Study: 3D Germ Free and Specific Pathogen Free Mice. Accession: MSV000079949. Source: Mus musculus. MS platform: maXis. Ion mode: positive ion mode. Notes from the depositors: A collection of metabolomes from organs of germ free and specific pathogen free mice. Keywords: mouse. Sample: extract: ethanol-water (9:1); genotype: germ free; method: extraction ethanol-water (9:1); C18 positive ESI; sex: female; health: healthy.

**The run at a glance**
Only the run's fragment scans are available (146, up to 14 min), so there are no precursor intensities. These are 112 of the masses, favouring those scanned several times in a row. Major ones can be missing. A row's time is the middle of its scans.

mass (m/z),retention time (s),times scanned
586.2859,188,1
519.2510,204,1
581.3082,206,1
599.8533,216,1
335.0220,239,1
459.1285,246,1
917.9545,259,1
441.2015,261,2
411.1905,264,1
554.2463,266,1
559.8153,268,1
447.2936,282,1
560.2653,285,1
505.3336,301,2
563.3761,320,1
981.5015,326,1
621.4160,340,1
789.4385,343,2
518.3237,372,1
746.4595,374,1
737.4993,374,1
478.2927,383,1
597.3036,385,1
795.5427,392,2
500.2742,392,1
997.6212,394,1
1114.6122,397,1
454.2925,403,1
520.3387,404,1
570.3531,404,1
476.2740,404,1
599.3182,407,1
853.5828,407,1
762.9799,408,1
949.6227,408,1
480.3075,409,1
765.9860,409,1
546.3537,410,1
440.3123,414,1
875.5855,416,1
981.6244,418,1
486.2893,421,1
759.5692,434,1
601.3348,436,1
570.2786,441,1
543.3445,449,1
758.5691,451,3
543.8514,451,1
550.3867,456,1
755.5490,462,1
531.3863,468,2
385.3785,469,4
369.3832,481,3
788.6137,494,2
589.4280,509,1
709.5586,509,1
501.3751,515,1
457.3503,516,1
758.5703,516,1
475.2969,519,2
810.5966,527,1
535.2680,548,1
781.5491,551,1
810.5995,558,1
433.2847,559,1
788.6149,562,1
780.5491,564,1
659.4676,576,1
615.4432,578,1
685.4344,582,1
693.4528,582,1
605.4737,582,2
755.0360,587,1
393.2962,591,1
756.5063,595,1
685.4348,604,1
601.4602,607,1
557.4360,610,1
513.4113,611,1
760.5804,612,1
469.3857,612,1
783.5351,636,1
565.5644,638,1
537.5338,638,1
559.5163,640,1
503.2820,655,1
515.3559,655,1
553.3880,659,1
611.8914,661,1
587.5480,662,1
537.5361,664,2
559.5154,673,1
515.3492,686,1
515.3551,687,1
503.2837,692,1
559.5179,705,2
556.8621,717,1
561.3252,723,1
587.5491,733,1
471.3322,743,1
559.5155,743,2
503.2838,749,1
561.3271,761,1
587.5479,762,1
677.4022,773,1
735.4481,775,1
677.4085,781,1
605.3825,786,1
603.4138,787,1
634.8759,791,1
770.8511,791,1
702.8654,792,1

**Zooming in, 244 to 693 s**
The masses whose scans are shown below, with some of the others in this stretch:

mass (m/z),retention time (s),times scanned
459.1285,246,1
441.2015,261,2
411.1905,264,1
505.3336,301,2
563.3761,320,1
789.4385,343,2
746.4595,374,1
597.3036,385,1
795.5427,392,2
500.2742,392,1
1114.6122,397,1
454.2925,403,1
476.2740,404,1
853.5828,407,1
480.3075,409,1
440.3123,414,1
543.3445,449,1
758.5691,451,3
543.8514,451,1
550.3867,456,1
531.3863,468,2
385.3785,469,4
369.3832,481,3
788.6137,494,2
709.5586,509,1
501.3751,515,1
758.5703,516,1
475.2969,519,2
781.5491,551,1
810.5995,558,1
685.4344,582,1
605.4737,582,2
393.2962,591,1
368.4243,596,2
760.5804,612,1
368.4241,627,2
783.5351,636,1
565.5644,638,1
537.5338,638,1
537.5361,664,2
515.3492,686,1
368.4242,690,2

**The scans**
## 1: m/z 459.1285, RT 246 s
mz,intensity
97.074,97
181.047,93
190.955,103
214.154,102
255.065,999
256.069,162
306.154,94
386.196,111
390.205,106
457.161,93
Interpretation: Tentative composition C23H23O10+. Class: Flavonoids.
Fragment ions:
m/z 255.065 C15H11O4+

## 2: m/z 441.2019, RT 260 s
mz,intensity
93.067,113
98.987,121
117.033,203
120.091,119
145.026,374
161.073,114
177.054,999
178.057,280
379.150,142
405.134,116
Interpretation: Ion formula C24H29N2O6+; adduct and structure open. A better scan would help confirm this.

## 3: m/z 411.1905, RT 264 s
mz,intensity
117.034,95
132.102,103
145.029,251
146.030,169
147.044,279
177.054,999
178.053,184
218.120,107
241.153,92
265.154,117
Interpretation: Ion C23H27N2O5+, likely [M+H]+ of C23H26N2O5; structure open. Class: Cinnamic acids and derivatives.
Ranked candidates for C23H26N2O5 [M+H]+:
COc1cc(C=CC(=O)NCCCCNC(=O)C=Cc2ccc(O)cc2)ccc1O, p=0.38
Coumaroyl feruloylputrescine, COc1cc(C=CC(=O)N(CCCCN)C(=O)C=Cc2ccc(O)cc2)ccc1O, p=0.03
none of these, p=0.59
Fragment ions:
m/z 117.034 C8H5O+
m/z 132.102 C6H14NO2+
m/z 145.029 C9H5O2+
m/z 147.044 C9H7O2+
m/z 177.054 C10H9O3+
m/z 265.154 C14H21N2O3+ (C9H6O2 lost)

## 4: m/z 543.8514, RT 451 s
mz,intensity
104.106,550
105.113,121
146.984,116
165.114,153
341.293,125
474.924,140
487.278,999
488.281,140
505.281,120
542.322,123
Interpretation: By mass alone: 105.113 C3H13N4+, 104.106 C5H14NO+.

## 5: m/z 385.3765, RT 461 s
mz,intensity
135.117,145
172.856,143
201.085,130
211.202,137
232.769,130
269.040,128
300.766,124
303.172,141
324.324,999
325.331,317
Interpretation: Tentative composition C23H49N2O2+. A better scan would help confirm this. Some main peaks are unassigned, so the spectrum may be mixed.

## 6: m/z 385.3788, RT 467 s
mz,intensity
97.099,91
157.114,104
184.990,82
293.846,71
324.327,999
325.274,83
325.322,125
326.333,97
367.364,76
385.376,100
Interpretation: Tentative composition C23H49N2O2+.
Fragment ions:
m/z 324.327 C21H42NO+ (C2H7NO lost)
m/z 325.322 C20H41N2O+ (C3H8O lost)
m/z 385.376 C23H49N2O2+ (precursor)

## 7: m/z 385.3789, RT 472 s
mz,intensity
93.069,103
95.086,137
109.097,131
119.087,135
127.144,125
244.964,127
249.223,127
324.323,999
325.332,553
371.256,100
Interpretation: Tentative composition C23H49N2O2+. A better scan would help confirm this.

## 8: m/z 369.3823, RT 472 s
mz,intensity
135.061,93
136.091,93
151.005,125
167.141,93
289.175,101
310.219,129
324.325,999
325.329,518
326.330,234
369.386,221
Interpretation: Tentative composition C23H49N2O+.

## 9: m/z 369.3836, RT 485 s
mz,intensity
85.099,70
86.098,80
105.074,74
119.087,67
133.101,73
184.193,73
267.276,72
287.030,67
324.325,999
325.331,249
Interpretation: Ion C23H49N2O+, likely [M+H]+ of C23H48N2O; structure open. Class: Fatty Acyls.
Ranked candidates for C23H48N2O [M+H]+:
Stearamidopropyl dimethylamine, CCCCCCCCCCCCCCCCCC(=O)NCCCN(C)C, p=0.50
N-[3-(dimethylamino)propyl]-16-methylheptadecanamide, CC(C)CCCCCCCCCCCCCCC(=O)NCCCN(C)C, p=0.15
none of these, p=0.35
Fragment ions:
m/z 133.101 C10H13+
m/z 324.325 C21H42NO+ (C2H7N lost)

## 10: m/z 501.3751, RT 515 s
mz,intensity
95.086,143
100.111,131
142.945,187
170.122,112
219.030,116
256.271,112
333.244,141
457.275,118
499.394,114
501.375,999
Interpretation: By mass alone: 100.111 C6H14N+, 95.086 C7H11+.

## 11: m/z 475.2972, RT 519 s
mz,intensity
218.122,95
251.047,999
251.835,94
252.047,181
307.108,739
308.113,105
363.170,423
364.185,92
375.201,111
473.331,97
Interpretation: Tentative composition C28H44O4P+. Class: Organic phosphoric acids and derivatives.
Ranked candidates for C28H43O4P [M+H]+:
bis(4-tert-butylphenyl) 2-ethylhexyl phosphate, CCCCC(CC)COP(=O)(Oc1ccc(C(C)(C)C)cc1)Oc1ccc(C(C)(C)C)cc1, p=0.20
CC(C)(C)CC(C)(C)c1ccc(OP(=O)(O)Oc2ccc(C(C)(C)CC(C)(C)C)cc2)cc1, p=0.17
bis(2,4-ditert-butylphenyl) hydrogen phosphate, CC(C)(C)c1ccc(OP(=O)(O)Oc2ccc(C(C)(C)C)cc2C(C)(C)C)c(C(C)(C)C)c1, p=0.08
bis(4-octylphenyl) hydrogen phosphate, CCCCCCCCc1ccc(OP(=O)(O)Oc2ccc(CCCCCCCC)cc2)cc1, p=0.04
none of these, p=0.51
Fragment ions:
m/z 251.047 C12H12O4P+
m/z 307.108 C16H20O4P+ (C12H24 lost)
m/z 363.170 C20H28O4P+ (C8H16 lost)

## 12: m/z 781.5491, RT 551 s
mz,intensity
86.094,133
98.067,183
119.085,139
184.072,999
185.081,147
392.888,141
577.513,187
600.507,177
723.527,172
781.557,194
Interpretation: Tentative composition C43H78N2O8P+.
Fragment ions:
m/z 119.085 C9H11+
m/z 185.081 C9H13O4+
m/z 781.557 C43H78N2O8P+ (precursor)

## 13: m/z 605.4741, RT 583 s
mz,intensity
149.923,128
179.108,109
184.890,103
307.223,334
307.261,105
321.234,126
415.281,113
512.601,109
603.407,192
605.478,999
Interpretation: Unassigned.

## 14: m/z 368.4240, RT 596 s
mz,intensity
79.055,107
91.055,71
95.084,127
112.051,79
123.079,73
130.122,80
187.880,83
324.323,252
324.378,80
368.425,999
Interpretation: Tentative composition C25H54N+. A better scan would help confirm this.

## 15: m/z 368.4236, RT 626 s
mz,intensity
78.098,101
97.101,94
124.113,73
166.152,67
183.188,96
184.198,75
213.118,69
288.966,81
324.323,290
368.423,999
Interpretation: Tentative composition C25H54N+. A better scan would help confirm this.

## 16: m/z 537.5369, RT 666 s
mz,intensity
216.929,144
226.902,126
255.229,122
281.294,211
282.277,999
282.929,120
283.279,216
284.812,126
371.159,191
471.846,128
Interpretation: Tentative composition C34H69N2O2+. A better scan would help confirm this. Some main peaks are unassigned, so the spectrum may be mixed.

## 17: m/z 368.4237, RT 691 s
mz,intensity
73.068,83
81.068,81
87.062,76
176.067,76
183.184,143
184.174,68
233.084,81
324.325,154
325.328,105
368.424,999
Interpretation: Tentative composition C25H54N+. A better scan would help confirm this.

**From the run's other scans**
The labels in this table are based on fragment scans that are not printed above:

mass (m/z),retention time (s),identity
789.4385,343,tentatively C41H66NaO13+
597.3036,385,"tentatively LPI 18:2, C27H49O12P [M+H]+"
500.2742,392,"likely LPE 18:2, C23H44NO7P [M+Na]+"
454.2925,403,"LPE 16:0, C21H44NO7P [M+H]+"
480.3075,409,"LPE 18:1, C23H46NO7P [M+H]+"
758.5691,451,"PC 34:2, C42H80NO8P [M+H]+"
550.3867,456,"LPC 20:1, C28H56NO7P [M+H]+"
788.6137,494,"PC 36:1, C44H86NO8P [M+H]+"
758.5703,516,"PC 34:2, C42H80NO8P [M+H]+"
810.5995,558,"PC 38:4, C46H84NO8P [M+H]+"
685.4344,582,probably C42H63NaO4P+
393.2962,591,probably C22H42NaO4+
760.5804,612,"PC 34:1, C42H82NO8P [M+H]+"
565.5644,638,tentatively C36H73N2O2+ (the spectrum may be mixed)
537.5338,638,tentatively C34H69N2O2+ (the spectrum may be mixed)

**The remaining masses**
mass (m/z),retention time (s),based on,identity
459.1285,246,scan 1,tentatively C23H23O10+
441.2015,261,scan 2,probably C24H29N2O6+
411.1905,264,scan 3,probably C23H26N2O5 [M+H]+
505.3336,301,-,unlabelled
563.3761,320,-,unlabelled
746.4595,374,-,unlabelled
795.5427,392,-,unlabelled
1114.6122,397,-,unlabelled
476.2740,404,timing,probably [M+Na]+ of the molecule that gives 454.2925 (LPE 16:0)
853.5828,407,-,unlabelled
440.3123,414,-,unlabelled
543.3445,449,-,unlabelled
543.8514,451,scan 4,unlabelled
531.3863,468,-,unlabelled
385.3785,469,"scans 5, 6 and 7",tentatively C23H49N2O2+ (the spectrum may be mixed)
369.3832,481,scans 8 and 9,probably C23H48N2O [M+H]+
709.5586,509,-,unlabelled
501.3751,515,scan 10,unlabelled
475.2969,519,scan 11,tentatively C28H44O4P+
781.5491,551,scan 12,tentatively C43H78N2O8P+
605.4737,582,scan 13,unlabelled
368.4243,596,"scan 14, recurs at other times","tentatively C25H54N+ (perhaps background, or a peak's tail)"
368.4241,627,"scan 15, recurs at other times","tentatively C25H54N+ (perhaps background, or a peak's tail)"
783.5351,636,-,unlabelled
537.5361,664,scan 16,tentatively C34H69N2O2+ (the spectrum may be mixed)
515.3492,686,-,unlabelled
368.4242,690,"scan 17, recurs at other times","tentatively C25H54N+ (perhaps background, or a peak's tail)"

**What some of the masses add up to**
- At 403 s, 2 masses probably come from one molecule, LPE 16:0 (C21H44NO7P): 454.2925 [M+H]+ and 476.2740 [M+Na]+.